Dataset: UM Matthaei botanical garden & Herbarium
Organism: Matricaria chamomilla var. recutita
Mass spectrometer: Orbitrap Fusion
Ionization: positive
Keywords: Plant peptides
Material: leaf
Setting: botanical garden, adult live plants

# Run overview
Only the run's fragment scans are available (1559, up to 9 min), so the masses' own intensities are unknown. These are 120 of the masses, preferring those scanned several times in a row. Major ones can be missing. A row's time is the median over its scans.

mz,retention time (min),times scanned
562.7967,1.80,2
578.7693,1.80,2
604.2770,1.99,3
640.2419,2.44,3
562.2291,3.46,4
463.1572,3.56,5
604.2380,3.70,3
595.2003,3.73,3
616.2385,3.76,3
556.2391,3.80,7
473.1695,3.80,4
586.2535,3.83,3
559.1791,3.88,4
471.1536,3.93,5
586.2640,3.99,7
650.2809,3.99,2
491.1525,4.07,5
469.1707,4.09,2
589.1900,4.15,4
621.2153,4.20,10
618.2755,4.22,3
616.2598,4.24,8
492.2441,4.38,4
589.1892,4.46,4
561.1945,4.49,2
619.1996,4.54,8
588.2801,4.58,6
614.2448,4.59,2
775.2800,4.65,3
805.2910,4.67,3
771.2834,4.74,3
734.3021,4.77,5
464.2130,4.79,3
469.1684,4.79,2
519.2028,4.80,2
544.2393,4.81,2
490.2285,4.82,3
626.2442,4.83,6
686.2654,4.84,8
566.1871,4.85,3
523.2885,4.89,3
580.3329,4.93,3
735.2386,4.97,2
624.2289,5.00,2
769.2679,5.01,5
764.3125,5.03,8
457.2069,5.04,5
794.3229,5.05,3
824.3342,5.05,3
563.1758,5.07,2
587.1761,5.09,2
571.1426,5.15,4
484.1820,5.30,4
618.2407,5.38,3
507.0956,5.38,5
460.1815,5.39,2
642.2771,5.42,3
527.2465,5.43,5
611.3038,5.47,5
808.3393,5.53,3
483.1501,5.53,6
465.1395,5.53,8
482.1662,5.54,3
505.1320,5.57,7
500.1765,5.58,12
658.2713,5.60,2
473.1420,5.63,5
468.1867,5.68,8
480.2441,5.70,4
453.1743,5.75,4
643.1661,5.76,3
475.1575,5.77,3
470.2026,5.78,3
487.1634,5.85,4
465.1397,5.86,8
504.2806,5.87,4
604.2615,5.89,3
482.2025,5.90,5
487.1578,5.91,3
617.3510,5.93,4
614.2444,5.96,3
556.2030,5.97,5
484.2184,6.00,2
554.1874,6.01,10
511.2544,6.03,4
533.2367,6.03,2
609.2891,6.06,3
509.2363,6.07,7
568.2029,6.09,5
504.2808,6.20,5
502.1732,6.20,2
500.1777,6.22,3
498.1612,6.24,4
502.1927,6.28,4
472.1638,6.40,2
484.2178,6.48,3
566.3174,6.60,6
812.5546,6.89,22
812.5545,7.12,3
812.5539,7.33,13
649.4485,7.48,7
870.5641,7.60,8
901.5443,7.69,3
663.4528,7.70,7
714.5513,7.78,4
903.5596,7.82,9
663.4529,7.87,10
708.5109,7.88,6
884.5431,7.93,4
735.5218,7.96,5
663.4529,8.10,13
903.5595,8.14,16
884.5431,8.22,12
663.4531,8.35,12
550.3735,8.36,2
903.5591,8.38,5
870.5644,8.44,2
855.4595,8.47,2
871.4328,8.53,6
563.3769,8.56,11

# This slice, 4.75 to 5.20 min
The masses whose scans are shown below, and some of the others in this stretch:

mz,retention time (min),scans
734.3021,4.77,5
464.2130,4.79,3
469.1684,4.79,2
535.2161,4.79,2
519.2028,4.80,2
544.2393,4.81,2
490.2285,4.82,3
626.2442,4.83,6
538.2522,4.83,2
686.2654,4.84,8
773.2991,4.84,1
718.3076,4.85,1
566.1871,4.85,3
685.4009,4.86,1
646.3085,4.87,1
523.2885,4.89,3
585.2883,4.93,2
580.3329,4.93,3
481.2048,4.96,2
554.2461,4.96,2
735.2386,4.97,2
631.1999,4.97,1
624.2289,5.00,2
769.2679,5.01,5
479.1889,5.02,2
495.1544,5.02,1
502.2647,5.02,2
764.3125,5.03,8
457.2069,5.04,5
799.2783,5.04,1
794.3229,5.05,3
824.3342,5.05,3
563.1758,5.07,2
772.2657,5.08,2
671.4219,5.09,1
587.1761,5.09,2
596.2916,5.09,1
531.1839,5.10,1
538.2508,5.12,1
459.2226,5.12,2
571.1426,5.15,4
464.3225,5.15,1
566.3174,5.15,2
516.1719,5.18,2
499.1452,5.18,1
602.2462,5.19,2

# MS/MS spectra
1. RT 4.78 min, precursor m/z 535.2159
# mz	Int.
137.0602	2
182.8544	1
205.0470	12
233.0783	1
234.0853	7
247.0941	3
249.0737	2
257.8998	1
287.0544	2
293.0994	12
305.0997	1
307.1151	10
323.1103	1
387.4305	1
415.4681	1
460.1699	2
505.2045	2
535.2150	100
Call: Likely COc1cc(C(O)C(CO)Oc2c(OC)cc(CCCO)cc2OC)cc(OC)c1OC(CO)CO (C25H36O11, [M+Na]+).
Annotated peaks: 137.0602: C8H9O2+ | 205.0470: C9H10NaO4+ | 233.0783: C11H14NaO4+ | 234.0853: C11H15NaO4+• | 247.0941: C12H16NaO4+ | 249.0737: C11H14NaO5+ | 293.0994: C13H18NaO6+ | 305.0997: C14H18NaO6+ | 307.1151: C14H20NaO6+ | 323.1103: C14H20NaO7+ | 460.1699: C22H29NaO9+• | 505.2045: C24H34NaO10+ (CH2O lost) | 535.2150: C25H36NaO11+ (precursor)
Chance of each structure for C25H36O11 [M+Na]+: COc1cc(C(O)C(CO)Oc2c(OC)cc(CCCO)cc2OC)cc(OC)c1OC(CO)CO, p=0.71 | other, p=0.29

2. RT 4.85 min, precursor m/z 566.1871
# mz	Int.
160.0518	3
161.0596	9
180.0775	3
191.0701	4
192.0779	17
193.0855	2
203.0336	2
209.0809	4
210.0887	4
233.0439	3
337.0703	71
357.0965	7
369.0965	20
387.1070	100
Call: Ion C26H32NO13+, likely [M+NH4]+ of C26H28O13; structure open.
Annotated peaks: 161.0596: C10H9O2+ | 191.0701: C11H11O3+ | 192.0779: C11H12O3+• | 357.0965: C19H17O7+ | 369.0965: C20H17O7+ | 387.1070: C20H19O8+

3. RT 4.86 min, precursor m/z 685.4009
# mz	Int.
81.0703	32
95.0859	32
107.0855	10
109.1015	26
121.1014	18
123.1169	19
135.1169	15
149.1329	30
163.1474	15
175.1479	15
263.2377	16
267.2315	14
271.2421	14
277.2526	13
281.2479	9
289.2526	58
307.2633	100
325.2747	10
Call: Ion C32H61O15+, likely [M+H]+ of C32H60O15; structure open.
Annotated peaks: 81.0703: C6H9+ | 95.0859: C7H11+ | 107.0855: C8H11+ | 109.1015: C8H13+ | 121.1014: C9H13+ | 123.1169: C9H15+ | 135.1169: C10H15+ | 149.1329: C11H17+ | 163.1474: C12H19+ | 175.1479: C13H19+ | 263.2377: C18H31O+ | 267.2315: C17H31O2+ | 271.2421: C20H31+ | 277.2526: C19H33O+ | 281.2479: C18H33O2+ | 289.2526: C20H33O+ | 307.2633: C20H35O2+ | 325.2747: C20H37O3+

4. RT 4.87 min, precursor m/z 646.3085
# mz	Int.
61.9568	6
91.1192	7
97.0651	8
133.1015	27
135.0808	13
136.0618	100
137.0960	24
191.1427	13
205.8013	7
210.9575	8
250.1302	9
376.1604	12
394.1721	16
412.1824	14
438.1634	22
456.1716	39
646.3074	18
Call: Tentative composition C31H44N5O10+.
Annotated peaks: 97.0651: C6H9O+ | 133.1015: C10H13+ | 135.0808: C9H11O+ | 136.0618: C5H6N5+ | 137.0960: C9H13O+ | 191.1427: C13H19O+ | 250.1302: C11H16N5O2+ | 412.1824: C17H26N5O7+ | 438.1634: C18H24N5O8+ | 456.1716: C18H26N5O9+ | 646.3074: C31H44N5O10+ (precursor)

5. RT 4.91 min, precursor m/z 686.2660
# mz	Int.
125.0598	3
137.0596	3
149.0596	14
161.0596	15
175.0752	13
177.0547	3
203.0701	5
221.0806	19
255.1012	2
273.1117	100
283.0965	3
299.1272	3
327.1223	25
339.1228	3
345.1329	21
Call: Ion C31H44NO16+, likely [M+NH4]+ of C31H40O16; structure open.
Annotated peaks: 149.0596: C9H9O2+ | 161.0596: C10H9O2+ | 175.0752: C11H11O2+ | 203.0701: C12H11O3+ | 221.0806: C12H13O4+ | 273.1117: C16H17O4+ | 327.1223: C19H19O5+ | 345.1329: C19H21O6+
Chance of each structure for C31H40O16 [M+NH4]+: COc1cc(C2Oc3c(OC4OC(CO)C(O)C(O)C4O)cc(CCC=O)cc3C2CO)ccc1OC1OC(CO)C(O)C(O)C1O (in silico), p=0.07 | COc1cc(C2Oc3c(OC)cc(C=COC4OC(CO)C(O)C(O)C4O)cc3C2CO)ccc1OC1OC(CO)C(O)C(O)C1O, p=0.06 | other, p=0.87

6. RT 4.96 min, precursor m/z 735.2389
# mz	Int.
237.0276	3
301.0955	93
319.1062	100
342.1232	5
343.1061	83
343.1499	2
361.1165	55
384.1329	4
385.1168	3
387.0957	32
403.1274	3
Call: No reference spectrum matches. Formula candidates: C29H43N4O16S+, score 0.12.

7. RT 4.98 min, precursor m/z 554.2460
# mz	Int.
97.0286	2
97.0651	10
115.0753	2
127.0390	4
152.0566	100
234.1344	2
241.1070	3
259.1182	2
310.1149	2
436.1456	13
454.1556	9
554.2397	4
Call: Tentative composition C23H40NO14+. This scan alone may not settle the call.

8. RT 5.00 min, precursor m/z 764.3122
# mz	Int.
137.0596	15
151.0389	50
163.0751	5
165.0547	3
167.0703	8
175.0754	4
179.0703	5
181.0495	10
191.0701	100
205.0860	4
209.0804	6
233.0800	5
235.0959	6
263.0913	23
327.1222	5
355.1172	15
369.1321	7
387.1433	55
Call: [M+NH4]+ of C37H46O16; a weak lead is COc1cc(C2OC(c3cc(OC)c(OC(CO)C(O)c4ccc(OC5OC(CO)C(O)C(O)C5O)c(OC)c4)c(OC)c3)C3COCC23)ccc1O or something close to it.
Annotated peaks: 137.0596: C8H9O2+ | 151.0389: C8H7O3+ | 163.0751: C10H11O2+ | 167.0703: C9H11O3+ | 175.0754: C11H11O2+ | 179.0703: C10H11O3+ | 181.0495: C9H9O4+ | 191.0701: C11H11O3+ | 205.0860: C12H13O3+ | 209.0804: C11H13O4+ | 233.0800: C13H13O4+ | 235.0959: C13H15O4+ | 263.0913: C14H15O5+ | 327.1222: C19H19O5+ | 355.1172: C20H19O6+ | 369.1321: C21H21O6+ | 387.1433: C21H23O7+

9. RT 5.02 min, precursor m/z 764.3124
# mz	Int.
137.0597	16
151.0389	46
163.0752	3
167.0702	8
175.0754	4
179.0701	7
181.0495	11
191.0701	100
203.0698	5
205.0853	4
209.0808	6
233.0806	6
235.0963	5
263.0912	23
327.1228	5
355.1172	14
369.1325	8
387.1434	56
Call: [M+NH4]+ of C37H46O16; a weak lead is COc1cc(C2OC(c3cc(OC)c(OC(CO)C(O)c4ccc(OC5OC(CO)C(O)C(O)C5O)c(OC)c4)c(OC)c3)C3COCC23)ccc1O or something close to it.
Annotated peaks: 137.0597: C8H9O2+ | 151.0389: C8H7O3+ | 167.0702: C9H11O3+ | 175.0754: C11H11O2+ | 179.0701: C10H11O3+ | 181.0495: C9H9O4+ | 191.0701: C11H11O3+ | 203.0698: C12H11O3+ | 205.0853: C12H13O3+ | 209.0808: C11H13O4+ | 233.0806: C13H13O4+ | 235.0963: C13H15O4+ | 263.0912: C14H15O5+ | 327.1228: C19H19O5+ | 355.1172: C20H19O6+ | 369.1325: C21H21O6+ | 387.1434: C21H23O7+

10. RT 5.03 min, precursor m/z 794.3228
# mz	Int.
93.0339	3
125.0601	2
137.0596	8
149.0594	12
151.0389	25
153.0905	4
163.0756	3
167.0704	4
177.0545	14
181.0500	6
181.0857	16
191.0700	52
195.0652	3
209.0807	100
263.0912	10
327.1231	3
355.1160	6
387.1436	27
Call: [M+NH4]+ of C38H48O17; a weak lead is COc1cc(C(O)C(CO)Oc2c(OC)cc(C3OC(c4cc(OC)c(O)c(OC)c4)C4COCC34)cc2OC)ccc1OC1OC(CO)C(O)C(O)C1O or something close to it. Likely class: Lignan glycosides.
Annotated peaks: 137.0596: C8H9O2+ | 149.0594: C9H9O2+ | 151.0389: C8H7O3+ | 153.0905: C9H13O2+ | 167.0704: C9H11O3+ | 177.0545: C10H9O3+ | 181.0500: C9H9O4+ | 181.0857: C10H13O3+ | 191.0700: C11H11O3+ | 209.0807: C11H13O4+ | 263.0912: C14H15O5+ | 387.1436: C21H23O7+

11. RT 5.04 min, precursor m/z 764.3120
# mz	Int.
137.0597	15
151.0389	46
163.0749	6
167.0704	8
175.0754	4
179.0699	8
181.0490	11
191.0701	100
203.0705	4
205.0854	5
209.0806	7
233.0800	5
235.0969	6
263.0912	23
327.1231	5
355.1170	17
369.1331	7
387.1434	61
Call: [M+NH4]+ of C37H46O16; a weak lead is COc1cc(C2OC(c3cc(OC)c(OC(CO)C(O)c4ccc(OC5OC(CO)C(O)C(O)C5O)c(OC)c4)c(OC)c3)C3COCC23)ccc1O or something close to it.
Annotated peaks: 137.0597: C8H9O2+ | 151.0389: C8H7O3+ | 163.0749: C10H11O2+ | 167.0704: C9H11O3+ | 175.0754: C11H11O2+ | 179.0699: C10H11O3+ | 181.0490: C9H9O4+ | 191.0701: C11H11O3+ | 203.0705: C12H11O3+ | 205.0854: C12H13O3+ | 209.0806: C11H13O4+ | 233.0800: C13H13O4+ | 235.0969: C13H15O4+ | 263.0912: C14H15O5+ | 327.1231: C19H19O5+ | 355.1170: C20H19O6+ | 369.1331: C21H21O6+ | 387.1434: C21H23O7+

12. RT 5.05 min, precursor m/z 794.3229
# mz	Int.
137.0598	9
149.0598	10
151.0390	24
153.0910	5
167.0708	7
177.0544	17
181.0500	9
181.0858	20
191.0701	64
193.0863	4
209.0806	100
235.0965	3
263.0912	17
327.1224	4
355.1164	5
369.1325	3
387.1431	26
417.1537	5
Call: [M+NH4]+ of C38H48O17; a weak lead is COc1cc(C(O)C(CO)Oc2c(OC)cc(C3OC(c4cc(OC)c(O)c(OC)c4)C4COCC34)cc2OC)ccc1OC1OC(CO)C(O)C(O)C1O or something close to it. Likely class: Lignan glycosides.
Annotated peaks: 137.0598: C8H9O2+ | 149.0598: C9H9O2+ | 151.0390: C8H7O3+ | 153.0910: C9H13O2+ | 167.0708: C9H11O3+ | 177.0544: C10H9O3+ | 181.0500: C9H9O4+ | 181.0858: C10H13O3+ | 191.0701: C11H11O3+ | 209.0806: C11H13O4+ | 263.0912: C14H15O5+ | 355.1164: C20H19O6+ | 387.1431: C21H23O7+ | 417.1537: C22H25O8+

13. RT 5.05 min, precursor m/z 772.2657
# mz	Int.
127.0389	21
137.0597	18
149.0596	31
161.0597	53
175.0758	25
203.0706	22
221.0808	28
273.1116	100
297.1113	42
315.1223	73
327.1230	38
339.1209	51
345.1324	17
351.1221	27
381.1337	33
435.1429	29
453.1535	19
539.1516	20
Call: Ion C34H46NO19+, likely [M+NH4]+ of C34H42O19; structure open.
Annotated peaks: 127.0389: C6H7O3+ | 137.0597: C8H9O2+ | 149.0596: C9H9O2+ | 161.0597: C10H9O2+ | 175.0758: C11H11O2+ | 203.0706: C12H11O3+ | 221.0808: C12H13O4+ | 273.1116: C16H17O4+ | 297.1113: C18H17O4+ | 315.1223: C18H19O5+ | 327.1230: C19H19O5+ | 345.1324: C19H21O6+ | 351.1221: C21H19O5+ | 381.1337: C22H21O6+ | 453.1535: C25H25O8+

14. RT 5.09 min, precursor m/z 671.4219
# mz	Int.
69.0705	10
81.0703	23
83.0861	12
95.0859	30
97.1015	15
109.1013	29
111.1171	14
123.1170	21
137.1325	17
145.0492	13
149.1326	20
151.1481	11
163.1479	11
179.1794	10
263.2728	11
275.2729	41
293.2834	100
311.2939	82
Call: Ion formula C32H63O14+; adduct and structure open.
Annotated peaks: 69.0705: C5H9+ | 81.0703: C6H9+ | 83.0861: C6H11+ | 95.0859: C7H11+ | 97.1015: C7H13+ | 109.1013: C8H13+ | 111.1171: C8H15+ | 123.1170: C9H15+ | 137.1325: C10H17+ | 145.0492: C6H9O4+ | 149.1326: C11H17+ | 151.1481: C11H19+ | 163.1479: C12H19+ | 179.1794: C13H23+ | 263.2728: C19H35+ | 275.2729: C20H35+ | 293.2834: C20H37O+ | 311.2939: C20H39O2+

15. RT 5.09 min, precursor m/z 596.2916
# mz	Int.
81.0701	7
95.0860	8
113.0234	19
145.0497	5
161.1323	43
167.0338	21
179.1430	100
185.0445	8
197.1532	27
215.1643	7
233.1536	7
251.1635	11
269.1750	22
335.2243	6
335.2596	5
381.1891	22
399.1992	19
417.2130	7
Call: Tentative composition C26H46NO14+. Another ion of the same compound would help confirm this.
Annotated peaks: 81.0701: C6H9+ | 95.0860: C7H11+ | 113.0234: C5H5O3+ | 145.0497: C6H9O4+ | 161.1323: C12H17+ | 167.0338: C8H7O4+ | 179.1430: C12H19O+ | 185.0445: C8H9O5+ | 197.1532: C12H21O2+ | 215.1643: C12H23O3+ | 233.1536: C15H21O2+ | 251.1635: C15H23O3+ | 269.1750: C15H25O4+ | 335.2596: C21H35O3+ | 417.2130: C20H33O9+

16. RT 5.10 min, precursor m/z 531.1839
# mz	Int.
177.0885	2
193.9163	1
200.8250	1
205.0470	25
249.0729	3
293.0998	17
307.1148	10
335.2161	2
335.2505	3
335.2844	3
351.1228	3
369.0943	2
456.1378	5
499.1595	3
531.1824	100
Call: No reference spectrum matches. No confident formula. Losses from the precursor: CH4O to 499.1595, C6H12O6 to 351.1228.

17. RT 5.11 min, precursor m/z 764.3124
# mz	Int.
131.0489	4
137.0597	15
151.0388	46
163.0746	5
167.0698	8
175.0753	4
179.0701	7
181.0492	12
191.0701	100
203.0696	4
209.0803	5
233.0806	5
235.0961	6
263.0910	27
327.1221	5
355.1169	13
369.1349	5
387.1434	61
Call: [M+NH4]+ of C37H46O16; a weak lead is COc1cc(C2OC(c3cc(OC)c(OC(CO)C(O)c4ccc(OC5OC(CO)C(O)C(O)C5O)c(OC)c4)c(OC)c3)C3COCC23)ccc1O or something close to it. Likely class: Lignan glycosides.
Annotated peaks: 131.0489: C9H7O+ | 137.0597: C8H9O2+ | 151.0388: C8H7O3+ | 163.0746: C10H11O2+ | 167.0698: C9H11O3+ | 179.0701: C10H11O3+ | 181.0492: C9H9O4+ | 191.0701: C11H11O3+ | 209.0803: C11H13O4+ | 233.0806: C13H13O4+ | 235.0961: C13H15O4+ | 263.0910: C14H15O5+ | 327.1221: C19H19O5+ | 355.1169: C20H19O6+ | 369.1349: C21H21O6+ | 387.1434: C21H23O7+

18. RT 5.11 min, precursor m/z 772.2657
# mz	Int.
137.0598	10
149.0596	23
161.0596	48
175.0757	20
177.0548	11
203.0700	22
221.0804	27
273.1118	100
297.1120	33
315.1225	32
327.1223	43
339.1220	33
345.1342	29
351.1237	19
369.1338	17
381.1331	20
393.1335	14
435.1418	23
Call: Ion C34H46NO19+, likely [M+NH4]+ of C34H42O19; structure open.
Annotated peaks: 137.0598: C8H9O2+ | 149.0596: C9H9O2+ | 161.0596: C10H9O2+ | 175.0757: C11H11O2+ | 177.0548: C10H9O3+ | 203.0700: C12H11O3+ | 221.0804: C12H13O4+ | 273.1118: C16H17O4+ | 297.1120: C18H17O4+ | 315.1225: C18H19O5+ | 327.1223: C19H19O5+ | 339.1220: C20H19O5+ | 345.1342: C19H21O6+ | 351.1237: C21H19O5+ | 369.1338: C21H21O6+ | 381.1331: C22H21O6+ | 393.1335: C23H21O6+

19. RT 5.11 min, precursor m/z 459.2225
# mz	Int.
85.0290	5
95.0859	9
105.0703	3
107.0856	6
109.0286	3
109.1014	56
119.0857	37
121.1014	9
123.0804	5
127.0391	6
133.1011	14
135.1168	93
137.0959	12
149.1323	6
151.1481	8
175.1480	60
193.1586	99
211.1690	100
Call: [M+H]+ of C22H34O10; a weak lead is CC1=CC(=O)CC(C)(C)C1CCC(C)OC1OC(COC(=O)CC(=O)O)C(O)C(O)C1O or something close to it.
Annotated peaks: 85.0290: C4H5O2+ | 95.0859: C7H11+ | 107.0856: C8H11+ | 109.1014: C8H13+ | 119.0857: C9H11+ | 121.1014: C9H13+ | 123.0804: C8H11O+ | 127.0391: C6H7O3+ | 133.1011: C10H13+ | 135.1168: C10H15+ | 137.0959: C9H13O+ | 149.1323: C11H17+ | 151.1481: C11H19+ | 175.1480: C13H19+ | 193.1586: C13H21O+ | 211.1690: C13H23O2+

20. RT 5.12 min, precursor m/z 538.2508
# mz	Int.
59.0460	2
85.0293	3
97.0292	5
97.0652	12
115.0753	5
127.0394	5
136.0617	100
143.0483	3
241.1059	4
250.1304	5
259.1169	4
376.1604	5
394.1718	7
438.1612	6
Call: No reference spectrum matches. No confident formula. Fragments with one fitting formula: 97.0652 C6H9O+, 97.0292 C5H5O2+.

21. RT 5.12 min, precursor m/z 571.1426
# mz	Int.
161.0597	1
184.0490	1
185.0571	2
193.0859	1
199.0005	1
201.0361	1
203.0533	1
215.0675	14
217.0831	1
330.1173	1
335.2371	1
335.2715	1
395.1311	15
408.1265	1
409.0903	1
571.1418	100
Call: Ion C26H28NaO13+, likely [M+Na]+ of C26H28O13; structure open.
Annotated peaks: 161.0597: C10H9O2+ | 185.0571: C10H10NaO2+ | 193.0859: C11H13O3+ | 201.0361: C6H10NaO6+ | 203.0533: C6H12NaO6+ | 215.0675: C11H12NaO3+ | 217.0831: C11H14NaO3+ | 409.0903: C20H18NaO8+ | 571.1418: C26H28NaO13+ (precursor)
Chance of each structure for C26H28O13 [M+Na]+: COc1cc(C2Oc3ccc4ccc(=O)oc4c3OC2COC2OC(CO)C(O)C(O)C2O)cc(OC)c1O (in silico), p=0.10 | COc1cc(C2Oc3ccc4ccc(=O)oc4c3OC2CO)cc(OC)c1OC1OC(CO)C(O)C(O)C1O, p=0.04 | other, p=0.86

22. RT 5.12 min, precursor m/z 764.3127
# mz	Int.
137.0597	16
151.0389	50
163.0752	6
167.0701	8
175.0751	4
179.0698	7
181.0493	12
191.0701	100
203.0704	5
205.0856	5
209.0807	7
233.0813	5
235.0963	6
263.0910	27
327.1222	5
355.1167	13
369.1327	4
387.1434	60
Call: [M+NH4]+ of C37H46O16; a weak lead is COc1cc(C2OC(c3cc(OC)c(OC(CO)C(O)c4ccc(OC5OC(CO)C(O)C(O)C5O)c(OC)c4)c(OC)c3)C3COCC23)ccc1O or something close to it. Likely class: Lignan glycosides.
Annotated peaks: 137.0597: C8H9O2+ | 151.0389: C8H7O3+ | 163.0752: C10H11O2+ | 167.0701: C9H11O3+ | 175.0751: C11H11O2+ | 179.0698: C10H11O3+ | 181.0493: C9H9O4+ | 191.0701: C11H11O3+ | 203.0704: C12H11O3+ | 205.0856: C12H13O3+ | 209.0807: C11H13O4+ | 233.0813: C13H13O4+ | 235.0963: C13H15O4+ | 263.0910: C14H15O5+ | 327.1222: C19H19O5+ | 355.1167: C20H19O6+ | 369.1327: C21H21O6+ | 387.1434: C21H23O7+

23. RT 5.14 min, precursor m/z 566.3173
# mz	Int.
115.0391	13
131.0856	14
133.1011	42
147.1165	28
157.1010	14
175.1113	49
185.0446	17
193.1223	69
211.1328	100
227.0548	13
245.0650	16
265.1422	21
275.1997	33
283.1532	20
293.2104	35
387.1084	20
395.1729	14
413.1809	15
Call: Ion C26H48NO12+, likely [M+NH4]+ of C26H44O12; structure open.
Annotated peaks: 115.0391: C5H7O3+ | 131.0856: C10H11+ | 133.1011: C10H13+ | 147.1165: C11H15+ | 157.1010: C12H13+ | 175.1113: C12H15O+ | 185.0446: C8H9O5+ | 193.1223: C12H17O2+ | 211.1328: C12H19O3+ | 227.0548: C10H11O6+ | 245.0650: C10H13O7+ | 275.1997: C18H27O2+ | 283.1532: C15H23O5+ | 293.2104: C18H29O3+

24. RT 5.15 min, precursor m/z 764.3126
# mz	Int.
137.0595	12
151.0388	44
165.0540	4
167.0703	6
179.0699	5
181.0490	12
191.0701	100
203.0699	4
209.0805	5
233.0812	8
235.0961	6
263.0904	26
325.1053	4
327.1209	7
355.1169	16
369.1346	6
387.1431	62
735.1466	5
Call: [M+NH4]+ of C37H46O16; a weak lead is COc1cc(C2OC(c3cc(OC)c(OC(CO)C(O)c4ccc(OC5OC(CO)C(O)C(O)C5O)c(OC)c4)c(OC)c3)C3COCC23)ccc1O or something close to it.
Annotated peaks: 137.0595: C8H9O2+ | 151.0388: C8H7O3+ | 167.0703: C9H11O3+ | 179.0699: C10H11O3+ | 181.0490: C9H9O4+ | 191.0701: C11H11O3+ | 203.0699: C12H11O3+ | 209.0805: C11H13O4+ | 233.0812: C13H13O4+ | 235.0961: C13H15O4+ | 263.0904: C14H15O5+ | 355.1169: C20H19O6+ | 369.1346: C21H21O6+ | 387.1431: C21H23O7+

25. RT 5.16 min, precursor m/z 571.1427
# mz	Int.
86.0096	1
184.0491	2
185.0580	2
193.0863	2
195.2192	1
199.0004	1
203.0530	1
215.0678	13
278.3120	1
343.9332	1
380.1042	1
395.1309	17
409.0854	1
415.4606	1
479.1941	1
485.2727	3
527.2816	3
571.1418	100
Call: Tentative composition C26H28NaO13+.

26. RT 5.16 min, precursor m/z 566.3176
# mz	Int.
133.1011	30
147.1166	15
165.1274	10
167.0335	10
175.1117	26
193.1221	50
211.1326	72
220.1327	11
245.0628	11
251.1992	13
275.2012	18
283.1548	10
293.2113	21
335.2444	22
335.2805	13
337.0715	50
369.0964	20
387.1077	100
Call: Ion C26H48NO12+, likely [M+NH4]+ of C26H44O12; structure open. This scan alone may not settle the call.
Annotated peaks: 133.1011: C10H13+ | 147.1166: C11H15+ | 165.1274: C11H17O+ | 167.0335: C8H7O4+ | 175.1117: C12H15O+ | 193.1221: C12H17O2+ | 211.1326: C12H19O3+ | 220.1327: C13H18NO2+ | 275.2012: C18H27O2+ | 283.1548: C15H23O5+ | 293.2113: C18H29O3+ | 335.2444: C17H35O6+ | 335.2805: C18H39O5+

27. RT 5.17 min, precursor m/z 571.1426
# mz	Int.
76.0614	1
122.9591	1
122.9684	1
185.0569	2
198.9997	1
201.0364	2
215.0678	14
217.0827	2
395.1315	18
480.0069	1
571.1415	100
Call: Ion C26H28NaO13+, likely [M+Na]+ of C26H28O13; structure open.

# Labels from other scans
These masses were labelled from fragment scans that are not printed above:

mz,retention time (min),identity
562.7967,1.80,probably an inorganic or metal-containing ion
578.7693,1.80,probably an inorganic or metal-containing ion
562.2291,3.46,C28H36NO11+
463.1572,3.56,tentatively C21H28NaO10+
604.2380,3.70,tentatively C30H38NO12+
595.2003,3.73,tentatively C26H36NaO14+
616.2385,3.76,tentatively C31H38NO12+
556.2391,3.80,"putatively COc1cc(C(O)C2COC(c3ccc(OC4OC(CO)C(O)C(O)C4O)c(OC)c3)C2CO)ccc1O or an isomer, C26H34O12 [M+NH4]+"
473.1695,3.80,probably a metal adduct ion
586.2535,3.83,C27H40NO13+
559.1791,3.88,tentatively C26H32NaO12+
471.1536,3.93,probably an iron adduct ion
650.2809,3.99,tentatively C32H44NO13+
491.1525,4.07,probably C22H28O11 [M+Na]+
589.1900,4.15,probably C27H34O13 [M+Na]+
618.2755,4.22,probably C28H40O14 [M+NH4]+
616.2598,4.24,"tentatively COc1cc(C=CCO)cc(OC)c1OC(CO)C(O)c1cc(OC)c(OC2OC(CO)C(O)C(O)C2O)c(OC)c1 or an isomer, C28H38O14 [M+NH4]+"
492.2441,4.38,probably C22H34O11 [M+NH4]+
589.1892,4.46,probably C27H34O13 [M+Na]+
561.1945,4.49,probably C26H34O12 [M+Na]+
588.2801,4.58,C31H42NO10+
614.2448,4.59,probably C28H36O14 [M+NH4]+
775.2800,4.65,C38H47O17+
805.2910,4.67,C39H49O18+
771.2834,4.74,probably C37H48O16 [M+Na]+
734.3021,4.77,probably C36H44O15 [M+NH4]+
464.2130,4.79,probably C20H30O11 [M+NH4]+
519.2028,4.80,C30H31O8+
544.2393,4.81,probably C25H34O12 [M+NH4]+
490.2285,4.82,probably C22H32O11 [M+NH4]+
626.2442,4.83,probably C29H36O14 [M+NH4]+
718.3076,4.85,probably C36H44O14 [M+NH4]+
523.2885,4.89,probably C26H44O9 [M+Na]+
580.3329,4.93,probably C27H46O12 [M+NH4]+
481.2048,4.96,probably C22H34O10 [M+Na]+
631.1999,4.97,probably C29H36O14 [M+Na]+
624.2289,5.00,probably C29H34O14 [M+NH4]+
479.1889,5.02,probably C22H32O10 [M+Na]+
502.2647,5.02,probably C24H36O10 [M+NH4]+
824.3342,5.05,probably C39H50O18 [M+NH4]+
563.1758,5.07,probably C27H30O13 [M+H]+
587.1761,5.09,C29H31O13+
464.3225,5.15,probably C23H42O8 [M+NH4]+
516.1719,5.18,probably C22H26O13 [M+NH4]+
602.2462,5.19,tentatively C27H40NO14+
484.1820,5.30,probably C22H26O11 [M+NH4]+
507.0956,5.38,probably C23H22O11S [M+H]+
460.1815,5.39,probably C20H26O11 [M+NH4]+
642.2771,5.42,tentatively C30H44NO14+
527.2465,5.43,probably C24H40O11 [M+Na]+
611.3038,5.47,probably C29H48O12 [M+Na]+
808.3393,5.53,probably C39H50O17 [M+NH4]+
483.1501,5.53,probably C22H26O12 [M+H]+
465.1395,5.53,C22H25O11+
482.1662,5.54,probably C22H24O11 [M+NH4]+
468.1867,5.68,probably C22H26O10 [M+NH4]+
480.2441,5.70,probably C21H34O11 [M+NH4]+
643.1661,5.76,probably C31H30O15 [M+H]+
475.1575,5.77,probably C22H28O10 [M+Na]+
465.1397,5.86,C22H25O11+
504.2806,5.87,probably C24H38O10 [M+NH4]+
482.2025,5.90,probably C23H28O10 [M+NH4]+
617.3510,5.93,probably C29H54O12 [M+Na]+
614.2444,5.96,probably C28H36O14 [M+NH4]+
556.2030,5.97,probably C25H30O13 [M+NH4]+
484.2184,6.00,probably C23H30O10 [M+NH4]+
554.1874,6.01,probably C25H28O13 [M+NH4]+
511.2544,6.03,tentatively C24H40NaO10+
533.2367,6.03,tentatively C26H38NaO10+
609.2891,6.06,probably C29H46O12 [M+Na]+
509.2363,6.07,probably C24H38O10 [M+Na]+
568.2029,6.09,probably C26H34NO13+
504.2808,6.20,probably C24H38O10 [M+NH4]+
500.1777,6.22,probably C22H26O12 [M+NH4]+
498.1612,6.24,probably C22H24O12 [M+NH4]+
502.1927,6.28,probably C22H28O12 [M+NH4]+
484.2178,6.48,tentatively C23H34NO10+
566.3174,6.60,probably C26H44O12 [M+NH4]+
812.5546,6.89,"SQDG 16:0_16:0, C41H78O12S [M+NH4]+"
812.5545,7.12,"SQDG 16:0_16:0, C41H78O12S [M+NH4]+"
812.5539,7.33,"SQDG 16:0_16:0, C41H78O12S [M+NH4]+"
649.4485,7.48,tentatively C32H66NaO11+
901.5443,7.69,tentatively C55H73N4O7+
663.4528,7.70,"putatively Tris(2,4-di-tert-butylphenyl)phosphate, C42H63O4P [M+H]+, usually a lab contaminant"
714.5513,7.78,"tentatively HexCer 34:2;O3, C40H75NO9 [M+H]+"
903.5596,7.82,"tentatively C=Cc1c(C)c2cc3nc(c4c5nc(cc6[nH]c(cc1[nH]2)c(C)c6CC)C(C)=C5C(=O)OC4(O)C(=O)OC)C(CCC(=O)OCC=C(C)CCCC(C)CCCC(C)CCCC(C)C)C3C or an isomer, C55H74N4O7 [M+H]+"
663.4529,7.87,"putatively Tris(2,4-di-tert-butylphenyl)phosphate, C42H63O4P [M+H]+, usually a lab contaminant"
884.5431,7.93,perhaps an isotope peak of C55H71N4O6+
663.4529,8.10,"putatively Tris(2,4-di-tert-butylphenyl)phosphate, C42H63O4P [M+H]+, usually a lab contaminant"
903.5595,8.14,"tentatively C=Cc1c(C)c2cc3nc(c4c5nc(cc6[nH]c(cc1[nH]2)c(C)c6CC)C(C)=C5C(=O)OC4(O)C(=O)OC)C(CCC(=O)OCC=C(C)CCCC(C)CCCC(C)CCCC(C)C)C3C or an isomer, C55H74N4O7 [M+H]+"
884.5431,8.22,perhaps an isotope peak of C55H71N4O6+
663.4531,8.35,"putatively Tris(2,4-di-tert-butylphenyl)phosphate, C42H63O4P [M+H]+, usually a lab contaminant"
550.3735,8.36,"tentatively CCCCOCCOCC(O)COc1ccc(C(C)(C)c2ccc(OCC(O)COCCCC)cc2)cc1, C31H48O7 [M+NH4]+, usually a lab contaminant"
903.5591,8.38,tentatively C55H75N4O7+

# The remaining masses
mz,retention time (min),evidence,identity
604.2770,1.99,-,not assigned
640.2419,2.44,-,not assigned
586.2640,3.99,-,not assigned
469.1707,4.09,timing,probably [M+H]+ of the molecule that gives 491.1525 (C22H28O11)
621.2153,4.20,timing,probably [M+Na]+ of the molecule that gives 616.2598 (C28H38O14)
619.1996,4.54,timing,probably [M+Na]+ of the molecule that gives 614.2448 (C28H36O14)
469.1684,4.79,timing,probably [M+Na]+ of the molecule that gives 464.2130 (C20H30O11)
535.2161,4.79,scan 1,"likely COc1cc(C(O)C(CO)Oc2c(OC)cc(CCCO)cc2OC)cc(OC)c1OC(CO)CO, C25H36O11 [M+Na]+"
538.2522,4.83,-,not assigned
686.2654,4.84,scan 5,probably C31H40O16 [M+NH4]+
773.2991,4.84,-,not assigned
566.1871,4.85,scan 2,probably C26H28O13 [M+NH4]+
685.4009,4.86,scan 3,probably C32H60O15 [M+H]+
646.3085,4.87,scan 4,tentatively C31H44N5O10+
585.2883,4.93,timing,probably [M+Na]+ of the molecule that gives 580.3329 (C27H46O12)
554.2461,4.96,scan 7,tentatively C23H40NO14+
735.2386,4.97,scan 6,not assigned
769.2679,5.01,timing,probably [M+Na]+ of the molecule that gives 764.3125 (C37H46O16)
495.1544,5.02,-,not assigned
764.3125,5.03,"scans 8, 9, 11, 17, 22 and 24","tentatively COc1cc(C2OC(c3cc(OC)c(OC(CO)C(O)c4ccc(OC5OC(CO)C(O)C(O)C5O)c(OC)c4)c(OC)c3)C3COCC23)ccc1O or an isomer, C37H46O16 [M+NH4]+"
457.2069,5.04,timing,probably [M+H]+ of the molecule that gives 479.1889 (C22H32O10)
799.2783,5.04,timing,probably [M+Na]+ of the molecule that gives 794.3229 (C38H48O17)
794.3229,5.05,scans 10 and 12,"tentatively COc1cc(C(O)C(CO)Oc2c(OC)cc(C3OC(c4cc(OC)c(O)c(OC)c4)C4COCC34)cc2OC)ccc1OC1OC(CO)C(O)C(O)C1O or an isomer, C38H48O17 [M+NH4]+"
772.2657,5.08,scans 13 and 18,probably C34H42O19 [M+NH4]+
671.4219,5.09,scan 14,C32H63O14+
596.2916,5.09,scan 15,tentatively C26H46NO14+
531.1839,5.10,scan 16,not assigned
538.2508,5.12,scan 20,not assigned
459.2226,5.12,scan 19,"tentatively CC1=CC(=O)CC(C)(C)C1CCC(C)OC1OC(COC(=O)CC(=O)O)C(O)C(O)C1O or an isomer, C22H34O10 [M+H]+"
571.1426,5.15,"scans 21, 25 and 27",probably C26H28O13 [M+Na]+
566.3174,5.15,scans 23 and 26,probably C26H44O12 [M+NH4]+
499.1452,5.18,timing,probably [M+H]+ of the molecule that gives 516.1719 (C22H26O13)
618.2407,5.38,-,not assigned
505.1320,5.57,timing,probably [M+Na]+ of the molecule that gives 483.1501 (C22H26O12)
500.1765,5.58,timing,probably [M+NH4]+ of the molecule that gives 483.1501 (C22H26O12)
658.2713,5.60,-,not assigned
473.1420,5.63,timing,probably [M+Na]+ of the molecule that gives 468.1867 (C22H26O10)
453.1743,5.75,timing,probably [M+H]+ of the molecule that gives 475.1575 (C22H28O10)
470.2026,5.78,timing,probably [M+NH4]+ of the molecule that gives 475.1575 (C22H28O10)
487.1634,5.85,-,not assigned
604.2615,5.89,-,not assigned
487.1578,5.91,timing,probably [M+Na]+ of the molecule that gives 482.2025 (C23H28O10)
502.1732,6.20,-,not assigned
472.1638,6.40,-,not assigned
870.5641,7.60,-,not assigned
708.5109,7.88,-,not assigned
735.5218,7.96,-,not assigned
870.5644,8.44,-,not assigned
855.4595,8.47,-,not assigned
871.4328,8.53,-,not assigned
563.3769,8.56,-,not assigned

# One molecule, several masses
- At 4.07 min, 2 masses probably come from one molecule, C22H28O11: 491.1525 [M+Na]+ and 469.1707 [M+H]+.
- At 4.24 min, 2 masses probably come from one molecule, tentatively COc1cc(C=CCO)cc(OC)c1OC(CO)C(O)c1cc(OC)c(OC2OC(CO)C(O)C(O)C2O)c(OC)c1 or an isomer (C28H38O14): 616.2598 [M+NH4]+ and 621.2153 [M+Na]+.
- At 4.59 min, 2 masses probably come from one molecule, C28H36O14: 614.2448 [M+NH4]+ and 619.1996 [M+Na]+.
- At 4.79 min, 2 masses probably come from one molecule, C20H30O11: 464.2130 [M+NH4]+ and 469.1684 [M+Na]+.
- At 4.93 min, 2 masses probably come from one molecule, C27H46O12: 580.3329 [M+NH4]+ and 585.2883 [M+Na]+.
- At 5.02 min, 2 masses probably come from one molecule, C22H32O10: 479.1889 [M+Na]+ and 457.2069 [M+H]+.
- At 5.03 min, 2 masses probably come from one molecule, tentatively COc1cc(C2OC(c3cc(OC)c(OC(CO)C(O)c4ccc(OC5OC(CO)C(O)C(O)C5O)c(OC)c4)c(OC)c3)C3COCC23)ccc1O or an isomer (C37H46O16): 764.3125 [M+NH4]+ and 769.2679 [M+Na]+.
- At 5.05 min, 2 masses probably come from one molecule, tentatively COc1cc(C(O)C(CO)Oc2c(OC)cc(C3OC(c4cc(OC)c(O)c(OC)c4)C4COCC34)cc2OC)ccc1OC1OC(CO)C(O)C(O)C1O or an isomer (C38H48O17): 794.3229 [M+NH4]+ and 799.2783 [M+Na]+.
- At 5.18 min, 2 masses probably come from one molecule, C22H26O13: 516.1719 [M+NH4]+ and 499.1452 [M+H]+.
- At 5.53 min, 3 masses probably come from one molecule, C22H26O12: 483.1501 [M+H]+, 505.1320 [M+Na]+ and 500.1765 [M+NH4]+.
- At 5.68 min, 2 masses probably come from one molecule, C22H26O10: 468.1867 [M+NH4]+ and 473.1420 [M+Na]+.
- At 5.77 min, 3 masses probably come from one molecule, C22H28O10: 475.1575 [M+Na]+, 453.1743 [M+H]+ and 470.2026 [M+NH4]+.
- At 5.90 min, 2 masses probably come from one molecule, C23H28O10: 482.2025 [M+NH4]+ and 487.1578 [M+Na]+.